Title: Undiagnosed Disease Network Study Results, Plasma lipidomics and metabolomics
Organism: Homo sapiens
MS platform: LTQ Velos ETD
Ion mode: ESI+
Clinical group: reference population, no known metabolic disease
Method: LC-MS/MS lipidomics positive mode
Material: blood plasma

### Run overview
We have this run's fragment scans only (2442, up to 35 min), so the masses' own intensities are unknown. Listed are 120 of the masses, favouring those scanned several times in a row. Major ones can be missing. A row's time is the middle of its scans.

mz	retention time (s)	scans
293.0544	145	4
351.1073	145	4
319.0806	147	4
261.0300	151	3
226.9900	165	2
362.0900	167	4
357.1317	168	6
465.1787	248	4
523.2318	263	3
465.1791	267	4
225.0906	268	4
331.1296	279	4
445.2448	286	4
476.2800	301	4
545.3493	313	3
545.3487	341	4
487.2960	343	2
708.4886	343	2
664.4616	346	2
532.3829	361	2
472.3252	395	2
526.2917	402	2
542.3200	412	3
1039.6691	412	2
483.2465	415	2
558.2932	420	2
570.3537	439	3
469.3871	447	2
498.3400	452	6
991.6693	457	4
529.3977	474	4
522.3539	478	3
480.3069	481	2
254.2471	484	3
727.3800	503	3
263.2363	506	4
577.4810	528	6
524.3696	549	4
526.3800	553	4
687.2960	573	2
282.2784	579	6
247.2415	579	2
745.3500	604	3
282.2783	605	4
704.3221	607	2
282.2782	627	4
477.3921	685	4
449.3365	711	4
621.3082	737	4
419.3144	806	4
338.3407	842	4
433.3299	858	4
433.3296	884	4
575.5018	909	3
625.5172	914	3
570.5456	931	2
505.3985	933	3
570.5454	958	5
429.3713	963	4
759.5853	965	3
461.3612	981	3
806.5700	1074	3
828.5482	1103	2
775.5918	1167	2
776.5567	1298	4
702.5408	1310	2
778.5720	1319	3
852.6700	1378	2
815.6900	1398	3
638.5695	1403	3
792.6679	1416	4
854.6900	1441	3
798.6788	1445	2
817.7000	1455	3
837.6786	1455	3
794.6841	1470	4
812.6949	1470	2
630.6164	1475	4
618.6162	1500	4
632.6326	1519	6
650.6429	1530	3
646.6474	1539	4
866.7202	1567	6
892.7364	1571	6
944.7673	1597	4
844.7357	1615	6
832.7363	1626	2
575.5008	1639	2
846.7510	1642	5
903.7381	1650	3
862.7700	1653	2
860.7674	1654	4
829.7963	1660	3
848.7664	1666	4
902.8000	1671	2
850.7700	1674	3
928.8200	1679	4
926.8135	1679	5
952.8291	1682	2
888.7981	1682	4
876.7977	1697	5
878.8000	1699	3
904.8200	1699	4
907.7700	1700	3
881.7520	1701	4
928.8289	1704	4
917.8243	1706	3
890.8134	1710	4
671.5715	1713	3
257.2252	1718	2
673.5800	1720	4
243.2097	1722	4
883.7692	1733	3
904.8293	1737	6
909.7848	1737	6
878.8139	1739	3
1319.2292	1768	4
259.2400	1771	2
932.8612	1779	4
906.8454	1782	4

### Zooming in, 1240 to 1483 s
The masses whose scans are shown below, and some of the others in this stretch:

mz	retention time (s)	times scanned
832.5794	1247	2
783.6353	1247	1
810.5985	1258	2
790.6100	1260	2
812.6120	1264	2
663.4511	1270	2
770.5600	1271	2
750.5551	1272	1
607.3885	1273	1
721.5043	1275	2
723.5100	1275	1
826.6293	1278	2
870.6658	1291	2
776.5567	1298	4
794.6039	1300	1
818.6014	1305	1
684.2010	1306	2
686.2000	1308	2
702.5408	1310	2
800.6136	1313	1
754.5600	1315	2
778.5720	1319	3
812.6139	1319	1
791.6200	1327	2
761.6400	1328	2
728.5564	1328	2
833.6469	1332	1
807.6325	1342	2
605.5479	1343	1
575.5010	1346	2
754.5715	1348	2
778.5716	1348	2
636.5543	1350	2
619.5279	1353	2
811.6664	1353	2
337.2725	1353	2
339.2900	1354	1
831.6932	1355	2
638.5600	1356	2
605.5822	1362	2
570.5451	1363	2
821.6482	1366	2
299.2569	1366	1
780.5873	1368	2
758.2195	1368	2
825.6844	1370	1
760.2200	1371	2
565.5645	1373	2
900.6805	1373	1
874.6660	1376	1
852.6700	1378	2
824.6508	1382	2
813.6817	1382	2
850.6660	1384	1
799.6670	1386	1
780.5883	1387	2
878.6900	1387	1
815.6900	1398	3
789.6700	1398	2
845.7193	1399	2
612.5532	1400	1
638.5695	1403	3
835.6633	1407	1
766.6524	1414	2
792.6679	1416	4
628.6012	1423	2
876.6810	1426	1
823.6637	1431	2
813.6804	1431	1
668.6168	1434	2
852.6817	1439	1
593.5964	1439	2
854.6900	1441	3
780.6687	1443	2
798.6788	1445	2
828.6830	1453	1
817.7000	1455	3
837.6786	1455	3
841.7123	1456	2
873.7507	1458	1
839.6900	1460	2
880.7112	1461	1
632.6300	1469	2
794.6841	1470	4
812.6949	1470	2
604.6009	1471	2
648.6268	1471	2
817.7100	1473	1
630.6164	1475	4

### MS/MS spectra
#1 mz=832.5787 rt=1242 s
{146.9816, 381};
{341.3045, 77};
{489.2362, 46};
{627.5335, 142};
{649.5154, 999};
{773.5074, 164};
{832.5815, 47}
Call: A weak lead: PC 38:4, C46H84NO8P, [M+Na]+.
Annotated peaks: 146.9816 C2H5NaO4P+ | 341.3045 C21H41O3+ | 489.2362 C25H39NaO6P+ | 627.5335 C41H71O4+ | 773.5074 C43H75NaO8P+ | 832.5815 C46H84NNaO8P+ (precursor)

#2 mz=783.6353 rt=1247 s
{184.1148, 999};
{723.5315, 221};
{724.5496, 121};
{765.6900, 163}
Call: Tentative composition C45H88N2O6P+. This scan alone may not settle the call. Much of the strong signal is not assigned to this ion.

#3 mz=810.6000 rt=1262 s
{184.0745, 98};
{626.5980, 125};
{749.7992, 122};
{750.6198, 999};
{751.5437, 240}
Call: Tentative composition C46H85NO8P+.

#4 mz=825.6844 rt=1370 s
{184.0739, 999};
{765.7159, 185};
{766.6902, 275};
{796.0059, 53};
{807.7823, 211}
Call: Formula only (level 4): ion C48H94N2O6P+; adduct uncertain.

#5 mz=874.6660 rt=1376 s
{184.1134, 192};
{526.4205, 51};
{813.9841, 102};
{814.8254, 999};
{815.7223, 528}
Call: Tentative composition C52H93NO7P+. This scan alone may not settle the call. Much of the strong signal is not assigned to this ion.

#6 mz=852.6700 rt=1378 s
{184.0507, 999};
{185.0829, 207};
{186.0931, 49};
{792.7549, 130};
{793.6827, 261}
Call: Tentative composition C50H93NO7P+. The selected precursor is its M+2 isotope peak.

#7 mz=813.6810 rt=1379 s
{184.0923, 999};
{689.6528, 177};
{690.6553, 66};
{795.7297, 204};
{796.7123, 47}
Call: Tentative composition C47H94N2O6P+. This scan alone may not settle the call. Much of the strong signal is not assigned to this ion.

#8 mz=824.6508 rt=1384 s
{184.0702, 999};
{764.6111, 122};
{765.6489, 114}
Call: Ion formula C48H91NO7P+; adduct and structure open.

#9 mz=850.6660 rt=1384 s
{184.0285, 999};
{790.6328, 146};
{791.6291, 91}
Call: Tentative composition C50H93NO7P+. This scan alone may not settle the call.
Annotated peaks: 184.0285 C8H9O3P+• | 791.6291 C48H88O6P+

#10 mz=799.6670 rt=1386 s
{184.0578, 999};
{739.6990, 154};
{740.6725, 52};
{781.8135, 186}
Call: Tentative composition C46H92N2O6P+. This scan alone may not settle the call. Much of the strong signal is not assigned to this ion.

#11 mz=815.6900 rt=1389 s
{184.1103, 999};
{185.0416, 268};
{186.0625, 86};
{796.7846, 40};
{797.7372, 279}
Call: Tentative composition C47H94N2O6P+. The selected precursor is its M+2 isotope peak.

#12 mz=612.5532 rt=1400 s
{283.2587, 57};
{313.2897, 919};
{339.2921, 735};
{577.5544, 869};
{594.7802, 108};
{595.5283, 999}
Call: Ion formula C37H74NO5+; adduct and structure open. This scan alone may not settle the call.

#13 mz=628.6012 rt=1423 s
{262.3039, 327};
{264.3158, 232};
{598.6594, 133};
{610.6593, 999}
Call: Ion formula C42H78NO2+; adduct and structure open. This scan alone may not settle the call. Much of the strong signal is not assigned to this ion.

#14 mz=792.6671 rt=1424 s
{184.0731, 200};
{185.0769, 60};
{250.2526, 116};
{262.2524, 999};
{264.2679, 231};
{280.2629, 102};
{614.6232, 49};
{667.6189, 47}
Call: A weak lead: HexCer 42:2;O2, C48H91NO8, [M+H-H2O]+.
Annotated peaks: 250.2526 C17H32N+ | 262.2524 C18H32N+ | 264.2679 C18H34N+ | 280.2629 C18H34NO+ | 614.6232 C42H80NO+

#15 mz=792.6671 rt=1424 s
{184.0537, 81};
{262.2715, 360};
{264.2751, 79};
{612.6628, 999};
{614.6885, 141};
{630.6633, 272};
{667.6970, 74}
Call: Tentative composition C48H90NO7+. This scan alone may not settle the call.

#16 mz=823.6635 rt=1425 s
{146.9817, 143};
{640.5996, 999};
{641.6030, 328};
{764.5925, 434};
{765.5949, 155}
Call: C46H93N2NaO6P+; most likely C46H93N2O6P as [M+Na]+. No structure assigned.
Annotated peaks: 146.9817 C2H5NaO4P+ | 764.5925 C43H84NNaO6P+

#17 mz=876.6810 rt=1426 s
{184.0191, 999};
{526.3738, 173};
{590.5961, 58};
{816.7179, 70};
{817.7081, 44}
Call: Tentative composition C52H95NO7P+. This scan alone may not settle the call. Much of the strong signal is not assigned to this ion.

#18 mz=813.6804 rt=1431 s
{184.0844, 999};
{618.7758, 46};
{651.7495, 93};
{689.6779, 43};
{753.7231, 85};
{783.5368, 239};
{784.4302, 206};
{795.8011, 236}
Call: C47H94N2O6P+; most likely C47H93N2O6P as [M+H]+. No structure assigned. This scan alone may not settle the call.
Annotated peaks: 184.0844 C8H12N2O3+• | 689.6779 C46H89O3+

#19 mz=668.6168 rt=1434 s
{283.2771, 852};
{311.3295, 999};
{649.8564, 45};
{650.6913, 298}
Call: Ion formula C41H82NO5+; adduct and structure open. This scan alone may not settle the call.

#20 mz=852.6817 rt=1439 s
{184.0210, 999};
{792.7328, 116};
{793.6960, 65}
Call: Tentative composition C50H95NO7P+. This scan alone may not settle the call. Much of the strong signal is not assigned to this ion.

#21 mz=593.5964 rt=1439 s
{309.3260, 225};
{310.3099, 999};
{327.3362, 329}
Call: Likely CCCCCCCCCCCCCCCCCC(=O)NCCNC(=O)CCCCCCCCCCCCCCCCC or a close isomer (C38H76N2O2, [M+H]+). Likely class: Fatty Acyls.
Annotated peaks: 309.3260 C20H41N2+ | 310.3099 C20H40NO+ | 327.3362 C20H43N2O+

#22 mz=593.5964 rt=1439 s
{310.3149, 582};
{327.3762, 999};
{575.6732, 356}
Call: Tentative composition C38H77N2O2+. This scan alone may not settle the call.

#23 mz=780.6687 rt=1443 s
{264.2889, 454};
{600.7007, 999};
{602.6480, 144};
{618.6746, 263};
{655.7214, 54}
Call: Ion formula C47H90NO7+; adduct and structure open. This scan alone may not settle the call. Much of the strong signal is not assigned to this ion.

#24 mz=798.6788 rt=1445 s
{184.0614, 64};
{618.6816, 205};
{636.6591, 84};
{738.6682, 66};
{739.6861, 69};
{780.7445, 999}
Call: Tentative composition C47H92NO8+. This scan alone may not settle the call.

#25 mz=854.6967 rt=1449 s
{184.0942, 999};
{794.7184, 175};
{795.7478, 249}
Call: Tentative composition C50H97NO7P+. This scan alone may not settle the call.

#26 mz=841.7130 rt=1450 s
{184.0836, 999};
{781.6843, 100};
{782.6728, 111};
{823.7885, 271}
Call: Likely the lipid SM 44:2;O2 (C49H97N2O6P, [M+H]+). This scan alone may not settle the call.
Annotated peaks: 184.0836 C8H12N2O3+•

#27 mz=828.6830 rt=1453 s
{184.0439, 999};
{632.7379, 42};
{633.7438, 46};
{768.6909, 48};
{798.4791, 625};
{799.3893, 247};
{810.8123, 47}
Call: Ion formula C48H95NO7P+; adduct and structure open. This scan alone may not settle the call.

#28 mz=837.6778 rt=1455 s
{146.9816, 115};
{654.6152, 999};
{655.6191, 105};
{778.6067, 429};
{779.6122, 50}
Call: Likely the lipid SM 42:1;O2 (C47H95N2O6P, [M+Na]+).
Annotated peaks: 146.9816 C2H5NaO4P+ | 778.6067 C44H86NNaO6P+

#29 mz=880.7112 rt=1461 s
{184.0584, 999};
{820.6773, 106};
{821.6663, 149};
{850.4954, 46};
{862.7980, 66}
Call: Tentative composition C52H99NO7P+. This scan alone may not settle the call.

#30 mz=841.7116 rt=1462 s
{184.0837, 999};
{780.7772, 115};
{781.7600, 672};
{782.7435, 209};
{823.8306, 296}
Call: A weak lead: SM 44:2;O2, C49H97N2O6P, [M+H]+.

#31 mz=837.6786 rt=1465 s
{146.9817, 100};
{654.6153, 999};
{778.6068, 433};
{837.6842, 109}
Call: Likely the lipid SM 42:1;O2 (C47H95N2O6P, [M+Na]+).
Annotated peaks: 146.9817 C2H5NaO4P+ | 778.6068 C44H86NNaO6P+ | 837.6842 C47H95N2NaO6P+ (precursor)

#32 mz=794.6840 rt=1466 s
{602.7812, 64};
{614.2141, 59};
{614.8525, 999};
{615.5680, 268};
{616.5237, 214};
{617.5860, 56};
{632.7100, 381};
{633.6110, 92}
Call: Ion formula C48H92NO7+; adduct and structure open. This scan alone may not settle the call. Much of the strong signal is not assigned to this ion.

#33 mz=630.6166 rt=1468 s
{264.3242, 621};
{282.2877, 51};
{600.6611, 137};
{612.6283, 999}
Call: Ion formula C42H80NO2+; adduct and structure open. This scan alone may not settle the call. Much of the strong signal is not assigned to this ion.

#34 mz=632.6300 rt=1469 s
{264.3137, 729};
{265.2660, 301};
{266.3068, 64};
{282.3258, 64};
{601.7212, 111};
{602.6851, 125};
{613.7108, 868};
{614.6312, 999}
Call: Ion formula C42H82NO2+; adduct and structure open. This scan alone may not settle the call. Much of the strong signal is not assigned to this ion.

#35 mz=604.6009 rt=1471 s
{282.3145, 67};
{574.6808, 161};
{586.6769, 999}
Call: Tentative composition C40H78NO2+. This ion alone may not settle the call. Much of the strong signal is not assigned to this ion.

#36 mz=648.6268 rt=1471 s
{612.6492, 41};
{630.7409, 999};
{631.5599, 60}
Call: Ion formula C42H82NO3+; adduct and structure open. This scan alone may not settle the call. Much of the strong signal is not assigned to this ion.

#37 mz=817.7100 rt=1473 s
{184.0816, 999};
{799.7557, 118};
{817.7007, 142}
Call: Tentative composition C47H98N2O6P+. This scan alone may not settle the call.

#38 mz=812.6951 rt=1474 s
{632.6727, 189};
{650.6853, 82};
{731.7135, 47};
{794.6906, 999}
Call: Tentative composition C48H94NO8+.

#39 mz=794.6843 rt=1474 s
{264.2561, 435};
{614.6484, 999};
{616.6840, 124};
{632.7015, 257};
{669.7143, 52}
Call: Ion formula C48H92NO7+; adduct and structure open. This scan alone may not settle the call.

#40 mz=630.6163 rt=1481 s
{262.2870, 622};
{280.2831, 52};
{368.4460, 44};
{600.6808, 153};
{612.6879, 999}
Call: Ion formula C42H80NO2+; adduct and structure open. This scan alone may not settle the call. Much of the strong signal is not assigned to this ion.

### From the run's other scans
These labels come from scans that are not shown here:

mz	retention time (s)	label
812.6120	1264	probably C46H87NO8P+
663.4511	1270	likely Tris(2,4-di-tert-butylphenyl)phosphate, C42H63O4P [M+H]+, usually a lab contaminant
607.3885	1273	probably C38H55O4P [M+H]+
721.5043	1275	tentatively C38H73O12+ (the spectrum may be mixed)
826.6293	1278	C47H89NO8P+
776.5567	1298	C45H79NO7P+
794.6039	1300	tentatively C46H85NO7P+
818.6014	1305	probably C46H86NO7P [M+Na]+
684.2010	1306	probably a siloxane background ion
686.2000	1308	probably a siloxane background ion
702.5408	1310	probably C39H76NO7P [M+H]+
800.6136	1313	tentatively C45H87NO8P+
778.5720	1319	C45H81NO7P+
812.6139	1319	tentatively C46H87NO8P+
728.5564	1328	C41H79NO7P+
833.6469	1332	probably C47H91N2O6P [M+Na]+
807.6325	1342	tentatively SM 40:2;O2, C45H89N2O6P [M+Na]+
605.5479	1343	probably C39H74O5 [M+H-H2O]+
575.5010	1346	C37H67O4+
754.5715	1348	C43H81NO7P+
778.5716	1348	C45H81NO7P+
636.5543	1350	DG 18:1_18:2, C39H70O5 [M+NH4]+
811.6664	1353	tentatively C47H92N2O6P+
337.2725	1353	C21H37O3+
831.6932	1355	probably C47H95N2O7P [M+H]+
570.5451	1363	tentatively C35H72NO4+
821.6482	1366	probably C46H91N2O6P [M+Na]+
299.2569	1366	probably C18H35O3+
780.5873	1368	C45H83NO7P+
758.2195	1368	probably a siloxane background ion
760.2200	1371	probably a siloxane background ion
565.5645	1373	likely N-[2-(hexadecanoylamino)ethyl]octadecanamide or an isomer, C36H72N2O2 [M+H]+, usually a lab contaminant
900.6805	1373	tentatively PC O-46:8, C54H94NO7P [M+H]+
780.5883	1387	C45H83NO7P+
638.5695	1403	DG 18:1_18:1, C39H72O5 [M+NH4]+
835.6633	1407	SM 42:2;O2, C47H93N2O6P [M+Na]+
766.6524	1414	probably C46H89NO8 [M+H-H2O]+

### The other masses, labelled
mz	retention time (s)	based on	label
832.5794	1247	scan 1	tentatively PC 38:4, C46H84NO8P [M+Na]+
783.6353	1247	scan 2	tentatively C45H88N2O6P+ (the spectrum may be mixed)
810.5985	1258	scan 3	tentatively C46H85NO8P+
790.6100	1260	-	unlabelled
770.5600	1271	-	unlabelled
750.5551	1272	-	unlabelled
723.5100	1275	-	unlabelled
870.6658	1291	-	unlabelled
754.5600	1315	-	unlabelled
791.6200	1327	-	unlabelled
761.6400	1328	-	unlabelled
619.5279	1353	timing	probably [M+H]+ of the molecule that gives 636.5543 (DG 18:1_18:2)
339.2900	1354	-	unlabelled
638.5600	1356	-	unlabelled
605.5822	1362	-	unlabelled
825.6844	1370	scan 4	C48H94N2O6P+
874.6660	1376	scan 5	tentatively C52H93NO7P+ (the spectrum may be mixed)
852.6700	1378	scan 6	perhaps an isotope peak of C50H93NO7P+
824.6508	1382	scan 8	probably C48H91NO7P+
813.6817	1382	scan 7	tentatively C47H94N2O6P+ (the spectrum may be mixed)
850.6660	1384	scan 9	tentatively C50H93NO7P+
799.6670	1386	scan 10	tentatively C46H92N2O6P+ (the spectrum may be mixed)
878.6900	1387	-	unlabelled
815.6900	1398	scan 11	perhaps an isotope peak of C47H94N2O6P+
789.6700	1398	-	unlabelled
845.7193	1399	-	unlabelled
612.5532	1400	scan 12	probably C37H74NO5+
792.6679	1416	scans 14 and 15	tentatively HexCer 42:2;O2, C48H91NO8 [M+H-H2O]+
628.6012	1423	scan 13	probably C42H78NO2+ (the spectrum may be mixed)
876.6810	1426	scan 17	tentatively C52H95NO7P+ (the spectrum may be mixed)
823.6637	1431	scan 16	probably C46H93N2O6P [M+Na]+
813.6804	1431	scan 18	probably C47H93N2O6P [M+H]+
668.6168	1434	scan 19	probably C41H82NO5+
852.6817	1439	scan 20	tentatively C50H95NO7P+ (the spectrum may be mixed)
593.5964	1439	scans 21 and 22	likely CCCCCCCCCCCCCCCCCC(=O)NCCNC(=O)CCCCCCCCCCCCCCCCC or an isomer, C38H76N2O2 [M+H]+, usually a lab contaminant
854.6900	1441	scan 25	tentatively C50H97NO7P+
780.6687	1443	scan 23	probably C47H90NO7+ (the spectrum may be mixed)
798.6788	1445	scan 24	tentatively C47H92NO8+
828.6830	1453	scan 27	probably C48H95NO7P+
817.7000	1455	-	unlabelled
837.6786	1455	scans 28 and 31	likely SM 42:1;O2, C47H95N2O6P [M+Na]+
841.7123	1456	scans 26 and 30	likely SM 44:2;O2, C49H97N2O6P [M+H]+
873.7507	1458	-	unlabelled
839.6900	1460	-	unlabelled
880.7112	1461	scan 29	tentatively C52H99NO7P+
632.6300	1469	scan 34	probably C42H82NO2+ (the spectrum may be mixed)
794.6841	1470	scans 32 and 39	probably C48H92NO7+ (the spectrum may be mixed)
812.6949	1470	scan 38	tentatively C48H94NO8+
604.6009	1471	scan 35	tentatively C40H78NO2+ (the spectrum may be mixed)
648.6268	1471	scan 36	probably C42H82NO3+ (the spectrum may be mixed)
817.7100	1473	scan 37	tentatively C47H98N2O6P+
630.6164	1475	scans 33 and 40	probably C42H80NO2+ (the spectrum may be mixed)

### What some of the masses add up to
- At 1350 s, 2 masses probably come from one molecule, DG 18:1_18:2 (C39H70O5): 636.5543 [M+NH4]+ and 619.5279 [M+H]+.